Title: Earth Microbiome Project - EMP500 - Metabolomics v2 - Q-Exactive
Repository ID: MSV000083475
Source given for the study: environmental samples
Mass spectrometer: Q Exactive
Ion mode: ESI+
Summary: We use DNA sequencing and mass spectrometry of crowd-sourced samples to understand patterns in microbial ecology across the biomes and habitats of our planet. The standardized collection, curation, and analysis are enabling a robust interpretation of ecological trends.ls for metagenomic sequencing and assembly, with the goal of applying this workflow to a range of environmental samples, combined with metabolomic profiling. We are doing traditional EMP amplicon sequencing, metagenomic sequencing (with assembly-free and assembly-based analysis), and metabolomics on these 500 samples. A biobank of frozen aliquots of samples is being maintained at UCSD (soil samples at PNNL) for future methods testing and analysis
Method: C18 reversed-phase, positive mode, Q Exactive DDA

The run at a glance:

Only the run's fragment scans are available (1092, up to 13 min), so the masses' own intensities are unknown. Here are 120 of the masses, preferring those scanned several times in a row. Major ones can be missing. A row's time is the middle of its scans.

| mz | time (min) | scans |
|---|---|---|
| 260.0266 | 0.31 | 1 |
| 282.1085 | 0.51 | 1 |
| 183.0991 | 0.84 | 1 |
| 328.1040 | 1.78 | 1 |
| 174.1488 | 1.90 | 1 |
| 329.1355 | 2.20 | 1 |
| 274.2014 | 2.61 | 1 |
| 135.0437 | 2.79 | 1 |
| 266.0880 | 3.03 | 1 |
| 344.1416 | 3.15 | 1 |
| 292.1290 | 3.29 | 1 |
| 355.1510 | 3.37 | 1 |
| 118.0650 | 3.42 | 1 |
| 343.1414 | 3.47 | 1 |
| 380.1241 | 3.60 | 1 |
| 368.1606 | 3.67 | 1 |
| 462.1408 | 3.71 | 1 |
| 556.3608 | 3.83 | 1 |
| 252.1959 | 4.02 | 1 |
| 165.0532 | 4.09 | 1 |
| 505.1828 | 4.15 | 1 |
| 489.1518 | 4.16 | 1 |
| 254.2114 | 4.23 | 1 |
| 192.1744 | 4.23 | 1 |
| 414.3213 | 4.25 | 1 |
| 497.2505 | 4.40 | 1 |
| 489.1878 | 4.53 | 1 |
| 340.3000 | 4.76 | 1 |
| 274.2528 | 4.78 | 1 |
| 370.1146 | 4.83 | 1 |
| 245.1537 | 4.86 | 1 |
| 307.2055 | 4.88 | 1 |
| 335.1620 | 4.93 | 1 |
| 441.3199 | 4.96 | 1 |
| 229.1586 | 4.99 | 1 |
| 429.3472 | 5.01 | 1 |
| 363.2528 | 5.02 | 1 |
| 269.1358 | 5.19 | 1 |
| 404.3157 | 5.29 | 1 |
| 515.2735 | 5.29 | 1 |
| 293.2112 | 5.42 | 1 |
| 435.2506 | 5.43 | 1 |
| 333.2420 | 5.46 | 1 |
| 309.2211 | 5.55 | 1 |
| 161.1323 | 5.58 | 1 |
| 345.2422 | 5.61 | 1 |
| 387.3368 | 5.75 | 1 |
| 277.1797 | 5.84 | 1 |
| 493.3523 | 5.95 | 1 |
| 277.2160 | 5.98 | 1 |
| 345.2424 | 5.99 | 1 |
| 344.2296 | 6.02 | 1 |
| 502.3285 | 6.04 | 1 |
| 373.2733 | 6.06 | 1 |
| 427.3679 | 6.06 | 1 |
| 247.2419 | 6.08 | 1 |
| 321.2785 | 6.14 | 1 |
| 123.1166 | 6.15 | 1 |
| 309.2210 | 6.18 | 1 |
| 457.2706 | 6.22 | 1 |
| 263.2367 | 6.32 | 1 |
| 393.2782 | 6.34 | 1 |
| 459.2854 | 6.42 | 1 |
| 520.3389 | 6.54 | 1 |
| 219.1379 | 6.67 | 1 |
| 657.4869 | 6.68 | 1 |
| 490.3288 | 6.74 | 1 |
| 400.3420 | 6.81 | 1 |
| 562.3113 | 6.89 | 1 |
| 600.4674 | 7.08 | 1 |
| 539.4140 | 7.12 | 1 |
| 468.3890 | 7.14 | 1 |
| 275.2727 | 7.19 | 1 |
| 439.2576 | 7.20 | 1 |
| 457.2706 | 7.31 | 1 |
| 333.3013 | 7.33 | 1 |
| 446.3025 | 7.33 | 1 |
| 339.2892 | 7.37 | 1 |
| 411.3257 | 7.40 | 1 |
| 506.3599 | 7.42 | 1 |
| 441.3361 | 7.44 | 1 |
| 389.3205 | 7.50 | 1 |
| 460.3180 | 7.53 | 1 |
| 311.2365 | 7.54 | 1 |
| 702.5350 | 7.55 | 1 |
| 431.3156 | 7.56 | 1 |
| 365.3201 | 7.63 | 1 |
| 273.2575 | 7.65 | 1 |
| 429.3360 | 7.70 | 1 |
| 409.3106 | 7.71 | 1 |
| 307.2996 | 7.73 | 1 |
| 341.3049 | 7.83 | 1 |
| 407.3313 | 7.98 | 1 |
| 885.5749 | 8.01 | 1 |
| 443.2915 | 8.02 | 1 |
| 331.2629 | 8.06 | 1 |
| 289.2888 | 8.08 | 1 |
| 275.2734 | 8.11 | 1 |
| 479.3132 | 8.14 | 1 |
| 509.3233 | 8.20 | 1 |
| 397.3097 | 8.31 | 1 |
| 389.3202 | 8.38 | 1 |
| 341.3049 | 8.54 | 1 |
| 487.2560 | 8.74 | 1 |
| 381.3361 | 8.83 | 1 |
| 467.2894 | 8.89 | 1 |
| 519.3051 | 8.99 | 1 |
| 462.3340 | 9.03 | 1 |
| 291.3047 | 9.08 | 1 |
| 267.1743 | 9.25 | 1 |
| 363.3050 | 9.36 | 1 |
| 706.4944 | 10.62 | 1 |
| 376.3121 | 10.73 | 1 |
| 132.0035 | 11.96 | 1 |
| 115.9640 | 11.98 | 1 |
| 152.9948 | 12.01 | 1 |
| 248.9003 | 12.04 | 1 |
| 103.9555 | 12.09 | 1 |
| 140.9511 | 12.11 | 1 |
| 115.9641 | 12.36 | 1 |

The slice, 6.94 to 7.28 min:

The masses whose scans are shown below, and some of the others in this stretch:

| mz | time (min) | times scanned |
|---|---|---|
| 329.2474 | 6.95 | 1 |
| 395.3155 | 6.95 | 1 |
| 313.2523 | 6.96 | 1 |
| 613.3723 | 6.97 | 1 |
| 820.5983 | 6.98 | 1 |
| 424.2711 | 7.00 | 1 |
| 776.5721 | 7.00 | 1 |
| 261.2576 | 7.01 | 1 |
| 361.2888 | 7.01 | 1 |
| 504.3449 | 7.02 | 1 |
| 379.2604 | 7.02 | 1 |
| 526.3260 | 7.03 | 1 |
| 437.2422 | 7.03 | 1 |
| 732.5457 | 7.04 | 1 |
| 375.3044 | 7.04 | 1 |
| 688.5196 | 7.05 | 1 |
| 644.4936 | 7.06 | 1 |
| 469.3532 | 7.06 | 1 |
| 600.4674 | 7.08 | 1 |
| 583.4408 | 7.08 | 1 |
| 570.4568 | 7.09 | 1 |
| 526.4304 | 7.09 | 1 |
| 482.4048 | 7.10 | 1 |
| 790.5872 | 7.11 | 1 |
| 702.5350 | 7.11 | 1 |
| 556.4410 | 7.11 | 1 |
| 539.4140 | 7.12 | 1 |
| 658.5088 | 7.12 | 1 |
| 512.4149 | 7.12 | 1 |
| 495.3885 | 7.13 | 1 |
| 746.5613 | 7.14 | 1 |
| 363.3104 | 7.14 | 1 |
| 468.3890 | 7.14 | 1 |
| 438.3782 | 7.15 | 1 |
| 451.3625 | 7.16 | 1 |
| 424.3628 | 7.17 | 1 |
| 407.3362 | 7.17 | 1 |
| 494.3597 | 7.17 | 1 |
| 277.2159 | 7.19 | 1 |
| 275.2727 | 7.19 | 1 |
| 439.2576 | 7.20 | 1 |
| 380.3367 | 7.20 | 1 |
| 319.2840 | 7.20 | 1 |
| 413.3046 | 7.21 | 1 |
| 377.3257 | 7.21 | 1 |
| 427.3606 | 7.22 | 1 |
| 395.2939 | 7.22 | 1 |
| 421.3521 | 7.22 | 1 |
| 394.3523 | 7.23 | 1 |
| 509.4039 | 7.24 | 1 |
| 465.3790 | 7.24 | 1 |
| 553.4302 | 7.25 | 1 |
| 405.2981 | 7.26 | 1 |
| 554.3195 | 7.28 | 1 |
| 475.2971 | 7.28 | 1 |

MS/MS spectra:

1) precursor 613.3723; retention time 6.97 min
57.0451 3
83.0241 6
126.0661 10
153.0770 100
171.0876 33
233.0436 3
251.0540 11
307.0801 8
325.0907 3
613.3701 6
Tentative formulas, best first: C30H54N4O7P+ 0.84. If right, neutral C30H53N4O7P, [M+H]+. If C30H54N4O7P+: fragment formulas: 171.0876 C6H11N4O2+, 153.0770 C6H9N4O+, 126.0661 C5H8N3O+, 83.0241 C3H3N2O+.

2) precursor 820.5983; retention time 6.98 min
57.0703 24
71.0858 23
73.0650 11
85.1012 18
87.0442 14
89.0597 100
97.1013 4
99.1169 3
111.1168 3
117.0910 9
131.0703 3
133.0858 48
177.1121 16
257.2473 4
C40H86NO15+; most likely C40H82O15 as [M+NH4]+. No structure assigned. (p = 0.88).
Fragment ions: 257.2473 = C16H33O2+ | 177.1121 = C8H17O4+ | 133.0858 = C6H13O3+ | 117.0910 = C6H13O2+ | 89.0597 = C4H9O2+ | 87.0442 = C4H7O2+ | 85.1012 = C6H13+ | 73.0650 = C4H9O+ | 71.0858 = C5H11+ | 57.0703 = C4H9+
Structure candidates for C40H82O15 [M+NH4]+, most likely first: CCCCCCCCCCCCOCCOCCOCCOCCOCCOCCOCCOCCOCCOCCOCCOCCOCCOCCO 0.42 | other 0.58

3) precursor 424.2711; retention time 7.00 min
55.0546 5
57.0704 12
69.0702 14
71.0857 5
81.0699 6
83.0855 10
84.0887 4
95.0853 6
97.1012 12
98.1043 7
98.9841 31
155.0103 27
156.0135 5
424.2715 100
By mass alone: 97.1012 C7H13+, 95.0853 C7H11+, 83.0855 C6H11+, 81.0699 C6H9+, 71.0857 C5H11+, 69.0702 C5H9+, 55.0546 C4H7+.

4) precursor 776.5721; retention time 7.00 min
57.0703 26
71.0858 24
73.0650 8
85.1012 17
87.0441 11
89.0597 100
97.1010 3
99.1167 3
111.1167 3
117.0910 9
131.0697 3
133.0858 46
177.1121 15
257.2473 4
C38H82NO14+; most likely C38H78O14 as [M+NH4]+. No structure assigned. (p = 0.93).
Fragment ions: 177.1121 = C8H17O4+ | 133.0858 = C6H13O3+ | 117.0910 = C6H13O2+ | 89.0597 = C4H9O2+ | 87.0441 = C4H7O2+ | 85.1012 = C6H13+ | 73.0650 = C4H9O+ | 71.0858 = C5H11+ | 57.0703 = C4H9+
Structure candidates for C38H78O14 [M+NH4]+, most likely first: CCCCCCCCCCCCOCCOCCOCCOCCOCCOCCOCCOCCOCCOCCOCCOCCOCCO 0.47 | other 0.53

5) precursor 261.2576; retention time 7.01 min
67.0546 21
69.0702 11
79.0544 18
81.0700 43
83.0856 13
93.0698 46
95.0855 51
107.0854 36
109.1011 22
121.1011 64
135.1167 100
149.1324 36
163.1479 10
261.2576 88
The ion is C19H33+. (p = 1.00).
Fragment ions: 261.2576 = precursor | 163.1479 = C12H19+ | 149.1324 = C11H17+ | 135.1167 = C10H15+ | 109.1011 = C8H13+ | 107.0854 = C8H11+ | 95.0855 = C7H11+ | 93.0698 = C7H9+ | 83.0856 = C6H11+ | 81.0700 = C6H9+ | 79.0544 = C6H7+ | 69.0702 = C5H9+ | 67.0546 = C5H7+

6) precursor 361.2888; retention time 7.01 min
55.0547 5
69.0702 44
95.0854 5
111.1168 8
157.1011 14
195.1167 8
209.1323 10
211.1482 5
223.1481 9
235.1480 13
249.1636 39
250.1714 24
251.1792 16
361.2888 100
Tentative composition C27H37+. (p = 0.78).
Fragment ions: 361.2888 = precursor | 251.1792 = C19H23+ | 250.1714 = C19H22+• | 249.1636 = C19H21+ | 235.1480 = C18H19+ | 223.1481 = C17H19+ | 211.1482 = C16H19+ | 209.1323 = C16H17+ | 195.1167 = C15H15+ | 157.1011 = C12H13+ | 111.1168 = C8H15+ | 95.0854 = C7H11+ | 69.0702 = C5H9+ | 55.0547 = C4H7+

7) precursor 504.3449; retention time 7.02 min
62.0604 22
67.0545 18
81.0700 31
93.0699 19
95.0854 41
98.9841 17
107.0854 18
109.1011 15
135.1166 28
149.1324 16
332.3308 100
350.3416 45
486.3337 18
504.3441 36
Formula only (level 4): C26H50NO6P, [M+H]+.
Fragment ions: 504.3441 = precursor | 486.3337 = C26H49NO5P+ | 350.3416 = C23H44NO+ | 332.3308 = C23H42N+ | 149.1324 = C11H17+ | 135.1166 = C10H15+ | 109.1011 = C8H13+ | 107.0854 = C8H11+ | 98.9841 = H4O4P+ | 95.0854 = C7H11+ | 93.0699 = C7H9+ | 81.0700 = C6H9+ | 67.0545 = C5H7+ | 62.0604 = C2H8NO+

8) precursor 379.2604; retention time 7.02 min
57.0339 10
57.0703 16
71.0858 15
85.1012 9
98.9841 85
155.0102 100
C19H40O5P+; most likely C19H39O5P as [M+H]+. No structure assigned. (p = 0.98).
Fragment ions: 155.0102 = C3H8O5P+ | 98.9841 = H4O4P+ | 85.1012 = C6H13+ | 71.0858 = C5H11+ | 57.0703 = C4H9+ | 57.0339 = C3H5O+

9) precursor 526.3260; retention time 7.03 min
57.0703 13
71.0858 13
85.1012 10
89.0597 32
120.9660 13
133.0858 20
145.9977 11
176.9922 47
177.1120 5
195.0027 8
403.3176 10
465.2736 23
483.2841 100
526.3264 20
Elutes with scan 7, and together they fit one molecule, C26H50NO6P, as [M+H]+ there and [M+Na]+ here. Without that clue: By mass alone: 133.0858 C6H13O3+, 89.0597 C4H9O2+, 85.1012 C6H13+, 71.0858 C5H11+.

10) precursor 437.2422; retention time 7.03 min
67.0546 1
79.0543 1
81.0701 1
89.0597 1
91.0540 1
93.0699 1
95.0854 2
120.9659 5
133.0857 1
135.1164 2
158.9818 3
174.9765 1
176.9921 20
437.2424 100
By mass alone: 135.1164 C10H15+, 95.0854 C7H11+, 93.0699 C7H9+, 91.0540 C7H7+, 81.0701 C6H9+, 67.0546 C5H7+.

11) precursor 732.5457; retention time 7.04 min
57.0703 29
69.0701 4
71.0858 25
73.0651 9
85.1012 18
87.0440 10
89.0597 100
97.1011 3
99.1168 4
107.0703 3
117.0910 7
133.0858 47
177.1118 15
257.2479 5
C36H78NO13+; most likely C36H74O13 as [M+NH4]+. No structure assigned. (p = 0.91).
Fragment ions: 257.2479 = C16H33O2+ | 177.1118 = C8H17O4+ | 133.0858 = C6H13O3+ | 117.0910 = C6H13O2+ | 89.0597 = C4H9O2+ | 87.0440 = C4H7O2+ | 85.1012 = C6H13+ | 73.0651 = C4H9O+ | 71.0858 = C5H11+ | 57.0703 = C4H9+
Structure candidates for C36H74O13 [M+NH4]+, most likely first: CCCCCCCCCCCCOCCOCCOCCOCCOCCOCCOCCOCCOCCOCCOCCOCCO 0.46 | other 0.54

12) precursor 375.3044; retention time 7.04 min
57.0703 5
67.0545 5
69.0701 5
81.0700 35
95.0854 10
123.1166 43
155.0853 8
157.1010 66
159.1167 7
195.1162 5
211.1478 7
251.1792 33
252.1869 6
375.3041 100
Tentative composition C28H39+. (p = 0.89).
Fragment ions: 375.3041 = precursor | 251.1792 = C19H23+ | 211.1478 = C16H19+ | 195.1162 = C15H15+ | 159.1167 = C12H15+ | 157.1010 = C12H13+ | 155.0853 = C12H11+ | 123.1166 = C9H15+ | 95.0854 = C7H11+ | 81.0700 = C6H9+ | 69.0701 = C5H9+ | 67.0545 = C5H7+ | 57.0703 = C4H9+

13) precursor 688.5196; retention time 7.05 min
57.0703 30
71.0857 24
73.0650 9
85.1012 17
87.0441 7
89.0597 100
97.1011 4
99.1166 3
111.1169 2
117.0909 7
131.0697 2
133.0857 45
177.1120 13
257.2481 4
[M+NH4]+ of C34H70O12; a weak lead is CCCCCCCCCCCCOCCOCCOCCOCCOCCOCCOCCOCCOCCOCCOCCO or something close to it. (p = 0.57).
Fragment ions: 257.2481 = C16H33O2+ | 177.1120 = C8H17O4+ | 133.0857 = C6H13O3+ | 117.0909 = C6H13O2+ | 89.0597 = C4H9O2+ | 87.0441 = C4H7O2+ | 85.1012 = C6H13+ | 73.0650 = C4H9O+ | 71.0857 = C5H11+ | 57.0703 = C4H9+

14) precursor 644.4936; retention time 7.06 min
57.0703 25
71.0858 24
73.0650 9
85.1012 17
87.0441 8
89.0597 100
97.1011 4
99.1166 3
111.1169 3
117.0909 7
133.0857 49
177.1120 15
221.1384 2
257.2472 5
[M+NH4]+ of C32H66O11; a weak lead is CCCCCCCCCCCCOCCOCCOCCOCCOCCOCCOCCOCCOCCOCCO or something close to it. (p = 0.54). Class: Organooxygen compounds.
Fragment ions: 257.2472 = C16H33O2+ | 177.1120 = C8H17O4+ | 133.0857 = C6H13O3+ | 117.0909 = C6H13O2+ | 97.1011 = C7H13+ | 89.0597 = C4H9O2+ | 87.0441 = C4H7O2+ | 85.1012 = C6H13+ | 73.0650 = C4H9O+ | 71.0858 = C5H11+ | 57.0703 = C4H9+

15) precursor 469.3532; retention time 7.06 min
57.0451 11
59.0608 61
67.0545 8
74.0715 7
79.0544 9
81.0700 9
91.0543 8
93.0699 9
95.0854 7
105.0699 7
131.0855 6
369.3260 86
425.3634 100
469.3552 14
Neutral losses: CO2 to 425.3634. By mass alone: 131.0855 C10H11+, 105.0699 C8H9+, 95.0854 C7H11+, 93.0699 C7H9+, 91.0543 C7H7+, 81.0700 C6H9+, 79.0544 C6H7+, 74.0715 C2H8N3+, 67.0545 C5H7+, 59.0608 C2H7N2+, 57.0451 C2H5N2+. Tentative formulas, best first: C28H45N4O2+ 0.36.

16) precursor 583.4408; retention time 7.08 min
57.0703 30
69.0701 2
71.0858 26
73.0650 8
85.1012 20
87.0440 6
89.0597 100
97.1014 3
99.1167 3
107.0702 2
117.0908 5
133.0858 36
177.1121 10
Likely Polidocanol, CCCCCCCCCCCCOCCOCCOCCOCCOCCOCCOCCOCCOCCO or a close isomer (C30H62O10, [M+H]+). (p = 0.87). Class: Organooxygen compounds.
Fragment ions: 177.1121 = C8H17O4+ | 133.0858 = C6H13O3+ | 117.0908 = C6H13O2+ | 89.0597 = C4H9O2+ | 87.0440 = C4H7O2+ | 85.1012 = C6H13+ | 73.0650 = C4H9O+ | 71.0858 = C5H11+ | 57.0703 = C4H9+

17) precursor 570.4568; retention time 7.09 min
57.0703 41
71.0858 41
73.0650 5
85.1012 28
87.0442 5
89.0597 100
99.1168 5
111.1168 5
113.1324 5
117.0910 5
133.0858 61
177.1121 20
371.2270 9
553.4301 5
[M+NH4]+ of C29H60O9; a weak lead is CCCCCCCCCCCCCOCCOCCOCCOCCOCCOCCOCCOCCO or something close to it. (p = 0.52). Class: Organooxygen compounds.
Fragment ions: 553.4301 = C29H61O9+ | 371.2270 = C16H35O9+ | 177.1121 = C8H17O4+ | 133.0858 = C6H13O3+ | 117.0910 = C6H13O2+ | 113.1324 = C8H17+ | 111.1168 = C8H15+ | 99.1168 = C7H15+ | 89.0597 = C4H9O2+ | 87.0442 = C4H7O2+ | 85.1012 = C6H13+ | 73.0650 = C4H9O+ | 71.0858 = C5H11+ | 57.0703 = C4H9+
Structure candidates for C29H60O9 [M+NH4]+, most likely first: CCCCCCCCCCCCCOCCOCCOCCOCCOCCOCCOCCOCCO 0.41 | CC(C)CCCCCCCCCCOCCOCCOCCOCCOCCOCCOCCOCCO 0.10 | other 0.49

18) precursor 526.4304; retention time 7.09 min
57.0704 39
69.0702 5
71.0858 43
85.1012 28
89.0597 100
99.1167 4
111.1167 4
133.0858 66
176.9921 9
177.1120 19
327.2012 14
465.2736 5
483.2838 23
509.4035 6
[M+NH4]+ of C27H56O8; a weak lead is CCCCCCCCCCCCCOCCOCCOCCOCCOCCOCCOCCO or something close to it. (p = 0.68). Class: Organooxygen compounds.
Fragment ions: 509.4035 = C27H57O8+ | 327.2012 = C14H31O8+ | 85.1012 = C6H13+ | 71.0858 = C5H11+ | 69.0702 = C5H9+ | 57.0704 = C4H9+

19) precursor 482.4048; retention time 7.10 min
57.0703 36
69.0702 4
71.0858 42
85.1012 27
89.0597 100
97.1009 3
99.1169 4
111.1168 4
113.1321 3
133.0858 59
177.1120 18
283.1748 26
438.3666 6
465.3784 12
C25H56NO7+; most likely C25H52O7 as [M+NH4]+. No structure assigned. (p = 0.92). Class: Organooxygen compounds.
Fragment ions: 465.3784 = C25H53O7+ | 283.1748 = C12H27O7+ | 85.1012 = C6H13+ | 71.0858 = C5H11+ | 57.0703 = C4H9+

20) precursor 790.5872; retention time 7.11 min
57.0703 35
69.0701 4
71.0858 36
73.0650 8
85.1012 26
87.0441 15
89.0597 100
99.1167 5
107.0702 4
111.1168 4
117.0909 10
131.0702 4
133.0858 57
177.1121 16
C39H84NO14+; most likely C39H80O14 as [M+NH4]+. No structure assigned. (p = 0.90). Class: Organooxygen compounds.
Fragment ions: 177.1121 = C8H17O4+ | 133.0858 = C6H13O3+ | 117.0909 = C6H13O2+ | 99.1167 = C7H15+ | 89.0597 = C4H9O2+ | 87.0441 = C4H7O2+ | 85.1012 = C6H13+ | 73.0650 = C4H9O+ | 71.0858 = C5H11+ | 57.0703 = C4H9+
Structure candidates for C39H80O14 [M+NH4]+, most likely first: CCCCCCCCCCCCCOCCOCCOCCOCCOCCOCCOCCOCCOCCOCCOCCOCCOCCO 0.26 | CC(C)CCCCCCCCCCOCCOCCOCCOCCOCCOCCOCCOCCOCCOCCOCCOCCOCCO 0.05 | other 0.69

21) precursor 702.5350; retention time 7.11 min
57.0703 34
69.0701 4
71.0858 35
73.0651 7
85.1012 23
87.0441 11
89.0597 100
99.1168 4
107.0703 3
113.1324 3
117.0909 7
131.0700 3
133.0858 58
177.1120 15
C35H76NO12+; most likely C35H72O12 as [M+NH4]+. No structure assigned. (p = 0.96). Class: Organooxygen compounds.
Fragment ions: 177.1120 = C8H17O4+ | 133.0858 = C6H13O3+ | 117.0909 = C6H13O2+ | 99.1168 = C7H15+ | 89.0597 = C4H9O2+ | 87.0441 = C4H7O2+ | 85.1012 = C6H13+ | 73.0651 = C4H9O+ | 71.0858 = C5H11+ | 57.0703 = C4H9+

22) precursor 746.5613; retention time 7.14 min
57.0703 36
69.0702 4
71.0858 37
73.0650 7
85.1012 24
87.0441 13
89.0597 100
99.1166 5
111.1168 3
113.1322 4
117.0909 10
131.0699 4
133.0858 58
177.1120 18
C37H80NO13+; most likely C37H76O13 as [M+NH4]+. No structure assigned. (p = 0.98). Class: Organooxygen compounds.
Fragment ions: 177.1120 = C8H17O4+ | 133.0858 = C6H13O3+ | 117.0909 = C6H13O2+ | 99.1166 = C7H15+ | 89.0597 = C4H9O2+ | 87.0441 = C4H7O2+ | 85.1012 = C6H13+ | 73.0650 = C4H9O+ | 71.0858 = C5H11+ | 57.0703 = C4H9+

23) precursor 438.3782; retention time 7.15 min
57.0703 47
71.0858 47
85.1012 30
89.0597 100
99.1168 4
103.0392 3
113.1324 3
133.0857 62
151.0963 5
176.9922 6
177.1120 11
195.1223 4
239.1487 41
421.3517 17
C23H52NO6+; most likely C23H48O6 as [M+NH4]+. No structure assigned. (p = 0.99). Class: Organooxygen compounds.
Fragment ions: 421.3517 = C23H49O6+ | 239.1487 = C10H23O6+ | 195.1223 = C8H19O5+ | 151.0963 = C6H15O4+ | 99.1168 = C7H15+ | 85.1012 = C6H13+ | 71.0858 = C5H11+ | 57.0703 = C4H9+

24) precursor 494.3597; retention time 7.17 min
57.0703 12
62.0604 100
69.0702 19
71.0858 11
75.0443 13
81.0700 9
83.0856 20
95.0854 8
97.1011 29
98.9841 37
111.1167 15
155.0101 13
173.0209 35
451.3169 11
Tentatively the lipid LPE O-20:1 (C25H52NO6P, [M+H]+). (p = 0.70).
Fragment ions: 451.3169 = C23H48O6P+ | 173.0209 = C3H10O6P+ | 155.0101 = C3H8O5P+ | 111.1167 = C8H15+ | 98.9841 = H4O4P+ | 97.1011 = C7H13+ | 95.0854 = C7H11+ | 83.0856 = C6H11+ | 81.0700 = C6H9+ | 75.0443 = C3H7O2+ | 71.0858 = C5H11+ | 69.0702 = C5H9+ | 62.0604 = C2H8NO+ | 57.0703 = C4H9+

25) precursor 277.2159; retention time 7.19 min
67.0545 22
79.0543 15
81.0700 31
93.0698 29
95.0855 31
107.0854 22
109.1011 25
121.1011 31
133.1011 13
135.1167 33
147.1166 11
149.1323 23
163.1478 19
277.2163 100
The ion is C18H29O2+. (p = 1.00). Class: Fatty Acyls.
Fragment ions: 277.2163 = precursor | 163.1478 = C12H19+ | 149.1323 = C11H17+ | 147.1166 = C11H15+ | 135.1167 = C10H15+ | 133.1011 = C10H13+ | 109.1011 = C8H13+ | 107.0854 = C8H11+ | 95.0855 = C7H11+ | 93.0698 = C7H9+ | 81.0700 = C6H9+ | 79.0543 = C6H7+ | 67.0545 = C5H7+

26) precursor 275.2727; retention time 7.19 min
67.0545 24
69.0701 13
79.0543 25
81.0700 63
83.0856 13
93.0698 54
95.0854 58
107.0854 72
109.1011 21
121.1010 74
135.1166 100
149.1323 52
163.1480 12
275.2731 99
The ion is C20H35+. (p = 1.00).
Fragment ions: 275.2731 = precursor | 163.1480 = C12H19+ | 149.1323 = C11H17+ | 135.1166 = C10H15+ | 109.1011 = C8H13+ | 107.0854 = C8H11+ | 95.0854 = C7H11+ | 93.0698 = C7H9+ | 83.0856 = C6H11+ | 81.0700 = C6H9+ | 79.0543 = C6H7+ | 69.0701 = C5H9+ | 67.0545 = C5H7+

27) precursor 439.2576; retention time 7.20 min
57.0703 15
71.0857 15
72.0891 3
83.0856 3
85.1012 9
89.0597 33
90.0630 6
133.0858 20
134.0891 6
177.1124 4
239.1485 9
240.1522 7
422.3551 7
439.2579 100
By mass alone: 133.0858 C6H13O3+, 89.0597 C4H9O2+, 85.1012 C6H13+, 83.0856 C6H11+, 71.0857 C5H11+, 57.0703 C4H9+.

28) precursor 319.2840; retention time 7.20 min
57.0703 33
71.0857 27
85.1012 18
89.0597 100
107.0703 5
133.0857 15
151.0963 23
Neutral formula C18H38O4 ([M+H]+); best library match Triethylene Glycol Monododecyl Ether, SMILES CCCCCCCCCCCCOCCOCCOCCO. Chain isomers are possible.
Fragment ions: 151.0963 = C6H15O4+ | 107.0703 = C4H11O3+ | 85.1012 = C6H13+ | 71.0857 = C5H11+ | 57.0703 = C4H9+

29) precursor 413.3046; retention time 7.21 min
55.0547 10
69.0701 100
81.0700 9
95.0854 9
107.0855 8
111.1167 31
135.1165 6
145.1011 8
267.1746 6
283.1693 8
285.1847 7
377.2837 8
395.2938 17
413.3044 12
The ion is C27H41O3+. (p = 1.00). Class: Steroids and steroid derivatives.
Fragment ions: 413.3044 = precursor | 395.2938 = C27H39O2+ | 377.2837 = C27H37O+ | 285.1847 = C19H25O2+ | 283.1693 = C19H23O2+ | 267.1746 = C19H23O+ | 145.1011 = C11H13+ | 135.1165 = C10H15+ | 111.1167 = C8H15+ | 107.0855 = C8H11+ | 95.0854 = C7H11+ | 81.0700 = C6H9+ | 69.0701 = C5H9+ | 55.0547 = C4H7+

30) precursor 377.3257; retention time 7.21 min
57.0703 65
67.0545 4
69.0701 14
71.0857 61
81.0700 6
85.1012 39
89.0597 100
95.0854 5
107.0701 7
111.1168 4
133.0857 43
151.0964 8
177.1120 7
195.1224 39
[M+H]+ of C21H44O5; a weak lead is 2-[2-[2-(2-tridecoxyethoxy)ethoxy]ethoxy]ethanol, CCCCCCCCCCCCCOCCOCCOCCOCCO or something close to it. (p = 0.57). Class: Organooxygen compounds.
Fragment ions: 195.1224 = C8H19O5+ | 151.0964 = C6H15O4+ | 111.1168 = C8H15+ | 107.0701 = C4H11O3+ | 95.0854 = C7H11+ | 85.1012 = C6H13+ | 81.0700 = C6H9+ | 71.0857 = C5H11+ | 69.0701 = C5H9+ | 67.0545 = C5H7+ | 57.0703 = C4H9+

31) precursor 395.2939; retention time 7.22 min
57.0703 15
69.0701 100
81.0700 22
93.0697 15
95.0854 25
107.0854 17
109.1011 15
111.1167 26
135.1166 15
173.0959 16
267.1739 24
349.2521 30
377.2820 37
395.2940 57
The ion is C27H39O2+. (p = 1.00). Class: Steroids and steroid derivatives.
Fragment ions: 395.2940 = precursor | 349.2521 = C25H33O+ | 267.1739 = C19H23O+ | 173.0959 = C12H13O+ | 135.1166 = C10H15+ | 111.1167 = C8H15+ | 109.1011 = C8H13+ | 107.0854 = C8H11+ | 95.0854 = C7H11+ | 93.0697 = C7H9+ | 81.0700 = C6H9+ | 69.0701 = C5H9+ | 57.0703 = C4H9+

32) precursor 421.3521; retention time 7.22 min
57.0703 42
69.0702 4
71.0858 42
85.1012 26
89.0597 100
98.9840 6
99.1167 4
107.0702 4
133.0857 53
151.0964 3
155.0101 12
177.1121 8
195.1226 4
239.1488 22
Comes out with scan 23, and the two masses fit one molecule, C23H48O6, as [M+NH4]+ there and [M+H]+ here. That would make the ion C23H49O6+.
Fragment ions: 239.1488 = C10H23O6+ | 85.1012 = C6H13+ | 71.0858 = C5H11+ | 57.0703 = C4H9+
Structure candidates for C23H48O6 [M+H]+, most likely first: 2-[2-[2-[2-(2-tridecoxyethoxy)ethoxy]ethoxy]ethoxy]ethanol, CCCCCCCCCCCCCOCCOCCOCCOCCOCCO 0.48 | other 0.52

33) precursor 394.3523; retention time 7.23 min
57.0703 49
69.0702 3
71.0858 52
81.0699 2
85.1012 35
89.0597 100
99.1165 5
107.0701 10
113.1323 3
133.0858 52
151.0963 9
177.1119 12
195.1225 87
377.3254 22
Comes out with scan 30, and together they fit one molecule, C21H44O5, as [M+H]+ there and [M+NH4]+ here. That would make the ion C21H48NO5+.
Fragment ions: 377.3254 = C21H45O5+ | 195.1225 = C8H19O5+ | 151.0963 = C6H15O4+ | 107.0701 = C4H11O3+ | 99.1165 = C7H15+ | 85.1012 = C6H13+ | 71.0858 = C5H11+ | 57.0703 = C4H9+

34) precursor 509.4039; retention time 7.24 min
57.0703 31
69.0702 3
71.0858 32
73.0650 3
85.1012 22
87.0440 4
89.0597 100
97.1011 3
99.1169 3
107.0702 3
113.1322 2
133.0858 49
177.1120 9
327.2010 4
C27H57O8+; most likely C27H56O8 as [M+H]+. No structure assigned. (p = 0.99). Class: Organooxygen compounds.
Fragment ions: 87.0440 = C4H7O2+ | 85.1012 = C6H13+ | 71.0858 = C5H11+ | 57.0703 = C4H9+

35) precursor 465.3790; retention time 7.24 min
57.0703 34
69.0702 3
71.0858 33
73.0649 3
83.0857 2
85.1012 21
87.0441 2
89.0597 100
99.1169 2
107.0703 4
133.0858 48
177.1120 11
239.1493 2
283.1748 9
C25H53O7+; most likely C25H52O7 as [M+H]+. No structure assigned. (p = 0.97). Class: Organooxygen compounds.
Fragment ions: 283.1748 = C12H27O7+ | 85.1012 = C6H13+ | 71.0858 = C5H11+ | 57.0703 = C4H9+

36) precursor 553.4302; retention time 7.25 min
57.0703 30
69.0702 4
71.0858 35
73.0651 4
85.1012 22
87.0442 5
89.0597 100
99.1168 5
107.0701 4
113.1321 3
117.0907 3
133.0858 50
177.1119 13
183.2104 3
The ion is C29H61O9+. (p = 0.99). Class: Organooxygen compounds.
Fragment ions: 177.1119 = C8H17O4+ | 133.0858 = C6H13O3+ | 99.1168 = C7H15+ | 89.0597 = C4H9O2+ | 87.0442 = C4H7O2+ | 85.1012 = C6H13+ | 73.0651 = C4H9O+ | 71.0858 = C5H11+ | 69.0702 = C5H9+ | 57.0703 = C4H9+

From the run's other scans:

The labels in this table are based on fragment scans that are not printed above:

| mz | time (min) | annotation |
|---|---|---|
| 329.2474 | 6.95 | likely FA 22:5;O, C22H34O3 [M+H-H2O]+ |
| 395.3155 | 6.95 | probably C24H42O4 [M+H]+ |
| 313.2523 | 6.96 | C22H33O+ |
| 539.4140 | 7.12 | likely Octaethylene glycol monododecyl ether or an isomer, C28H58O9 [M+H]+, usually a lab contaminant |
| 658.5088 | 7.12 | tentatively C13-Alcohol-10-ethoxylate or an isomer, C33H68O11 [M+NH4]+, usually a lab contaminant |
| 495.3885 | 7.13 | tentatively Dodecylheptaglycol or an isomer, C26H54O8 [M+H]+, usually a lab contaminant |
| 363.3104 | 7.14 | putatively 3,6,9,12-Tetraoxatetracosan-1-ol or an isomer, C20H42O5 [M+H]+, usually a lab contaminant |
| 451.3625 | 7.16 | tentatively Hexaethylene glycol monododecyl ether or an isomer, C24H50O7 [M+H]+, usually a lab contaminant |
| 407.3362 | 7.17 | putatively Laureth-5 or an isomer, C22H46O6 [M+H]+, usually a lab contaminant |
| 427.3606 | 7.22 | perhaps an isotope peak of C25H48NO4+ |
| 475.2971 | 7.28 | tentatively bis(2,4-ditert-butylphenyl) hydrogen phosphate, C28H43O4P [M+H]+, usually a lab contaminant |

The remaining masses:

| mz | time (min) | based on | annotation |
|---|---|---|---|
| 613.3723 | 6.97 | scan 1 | not assigned |
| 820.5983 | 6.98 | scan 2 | probably C40H82O15 [M+NH4]+, in a PEG-type series, so probably a contaminant |
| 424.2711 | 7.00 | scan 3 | not assigned |
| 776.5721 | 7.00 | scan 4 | probably C38H78O14 [M+NH4]+, in a PEG-type series, so probably a contaminant |
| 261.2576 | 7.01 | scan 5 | C19H33+ |
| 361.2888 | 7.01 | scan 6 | tentatively C27H37+ |
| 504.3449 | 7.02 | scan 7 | probably C26H50NO6P [M+H]+ |
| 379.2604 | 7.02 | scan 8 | probably C19H39O5P [M+H]+ |
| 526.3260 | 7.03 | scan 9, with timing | probably [M+Na]+ of the molecule that gives 504.3449 (C26H50NO6P) |
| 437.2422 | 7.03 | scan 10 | not assigned |
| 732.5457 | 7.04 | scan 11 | probably C36H74O13 [M+NH4]+, in a PEG-type series, so probably a contaminant |
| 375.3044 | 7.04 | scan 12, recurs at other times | tentatively C28H39+ (perhaps background, or a peak's tail) |
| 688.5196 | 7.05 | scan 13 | tentatively CCCCCCCCCCCCOCCOCCOCCOCCOCCOCCOCCOCCOCCOCCOCCO or an isomer, C34H70O12 [M+NH4]+, usually a lab contaminant |
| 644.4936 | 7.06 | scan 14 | tentatively CCCCCCCCCCCCOCCOCCOCCOCCOCCOCCOCCOCCOCCOCCO or an isomer, C32H66O11 [M+NH4]+, usually a lab contaminant |
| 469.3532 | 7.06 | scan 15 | not assigned |
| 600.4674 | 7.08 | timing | probably [M+NH4]+ of the molecule that gives 583.4408 (likely Polidocanol or an isomer), usually a lab contaminant |
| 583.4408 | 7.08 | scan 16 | likely Polidocanol or an isomer, C30H62O10 [M+H]+, usually a lab contaminant |
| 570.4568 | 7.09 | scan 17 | tentatively CCCCCCCCCCCCCOCCOCCOCCOCCOCCOCCOCCOCCO or an isomer, C29H60O9 [M+NH4]+, usually a lab contaminant |
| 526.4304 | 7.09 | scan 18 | tentatively CCCCCCCCCCCCCOCCOCCOCCOCCOCCOCCOCCO or an isomer, C27H56O8 [M+NH4]+, usually a lab contaminant |
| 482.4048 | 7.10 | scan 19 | probably C25H52O7 [M+NH4]+, in a PEG-type series, so probably a contaminant |
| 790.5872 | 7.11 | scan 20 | probably C39H80O14 [M+NH4]+ |
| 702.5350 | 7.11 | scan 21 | probably C35H72O12 [M+NH4]+ |
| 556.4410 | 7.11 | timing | probably [M+NH4]+ of the molecule that gives 539.4140 (likely Octaethylene glycol monododecyl ether or an isomer), usually a lab contaminant |
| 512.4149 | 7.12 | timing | probably [M+NH4]+ of the molecule that gives 495.3885 (tentatively Dodecylheptaglycol or an isomer), usually a lab contaminant |
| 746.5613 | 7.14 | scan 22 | probably C37H76O13 [M+NH4]+ |
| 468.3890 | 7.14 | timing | probably [M+NH4]+ of the molecule that gives 451.3625 (tentatively Hexaethylene glycol monododecyl ether or an isomer), usually a lab contaminant |
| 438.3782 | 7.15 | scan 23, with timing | probably [M+NH4]+ of the molecule that gives 421.3521 (C23H48O6), in a PEG-type series, so probably a contaminant |
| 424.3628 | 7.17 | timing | probably [M+NH4]+ of the molecule that gives 407.3362 (putatively Laureth-5 or an isomer), usually a lab contaminant |
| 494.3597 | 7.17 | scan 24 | tentatively LPE O-20:1, C25H52NO6P [M+H]+ |
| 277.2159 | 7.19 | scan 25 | C18H29O2+ |
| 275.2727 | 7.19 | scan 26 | C20H35+ |
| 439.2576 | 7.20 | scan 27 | not assigned |
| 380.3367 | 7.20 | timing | probably [M+NH4]+ of the molecule that gives 363.3104 (putatively 3,6,9,12-Tetraoxatetracosan-1-ol or an isomer), usually a lab contaminant |
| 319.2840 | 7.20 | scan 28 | putatively Triethylene Glycol Monododecyl Ether or an isomer, C18H38O4 [M+H]+, usually a lab contaminant |
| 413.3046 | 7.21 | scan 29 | C27H41O3+ |
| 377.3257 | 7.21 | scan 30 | tentatively 2-[2-[2-(2-tridecoxyethoxy)ethoxy]ethoxy]ethanol or an isomer, C21H44O5 [M+H]+, usually a lab contaminant |
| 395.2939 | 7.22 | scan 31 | C27H39O2+ |
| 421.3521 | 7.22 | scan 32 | probably C23H48O6 [M+H]+, in a PEG-type series, so probably a contaminant |
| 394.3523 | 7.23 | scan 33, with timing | probably [M+NH4]+ of the molecule that gives 377.3257 (C21H44O5), usually a lab contaminant |
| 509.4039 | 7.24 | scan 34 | probably C27H56O8 [M+H]+, in a PEG-type series, so probably a contaminant |
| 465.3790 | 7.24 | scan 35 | probably C25H52O7 [M+H]+, in a PEG-type series, so probably a contaminant |
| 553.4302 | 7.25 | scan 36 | C29H61O9+, in a PEG-type series, so probably a contaminant |
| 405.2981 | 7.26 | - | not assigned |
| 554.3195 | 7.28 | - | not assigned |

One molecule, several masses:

- At 7.02 min, 2 masses probably come from one molecule, C26H50NO6P: 504.3449 [M+H]+ and 526.3260 [M+Na]+.
- At 7.08 min, 2 masses probably come from one molecule, likely Polidocanol or an isomer (C30H62O10), usually a lab contaminant: 583.4408 [M+H]+ and 600.4674 [M+NH4]+.
- At 7.12 min, 2 masses probably come from one molecule, likely Octaethylene glycol monododecyl ether or an isomer (C28H58O9), usually a lab contaminant: 539.4140 [M+H]+ and 556.4410 [M+NH4]+.
- At 7.13 min, 2 masses probably come from one molecule, tentatively Dodecylheptaglycol or an isomer (C26H54O8), usually a lab contaminant: 495.3885 [M+H]+ and 512.4149 [M+NH4]+.
- At 7.14 min, 2 masses probably come from one molecule, putatively 3,6,9,12-Tetraoxatetracosan-1-ol or an isomer (C20H42O5), usually a lab contaminant: 363.3104 [M+H]+ and 380.3367 [M+NH4]+.
- At 7.16 min, 2 masses probably come from one molecule, tentatively Hexaethylene glycol monododecyl ether or an isomer (C24H50O7), usually a lab contaminant: 451.3625 [M+H]+ and 468.3890 [M+NH4]+.
- At 7.17 min, 2 masses probably come from one molecule, putatively Laureth-5 or an isomer (C22H46O6), usually a lab contaminant: 407.3362 [M+H]+ and 424.3628 [M+NH4]+.
- At 7.21 min, 2 masses probably come from one molecule, tentatively 2-[2-[2-(2-tridecoxyethoxy)ethoxy]ethoxy]ethanol or an isomer (C21H44O5), usually a lab contaminant: 377.3257 [M+H]+ and 394.3523 [M+NH4]+.
- At 7.22 min, 2 masses probably come from one molecule, C23H48O6, in a PEG-type series, so probably a contaminant: 421.3521 [M+H]+ and 438.3782 [M+NH4]+.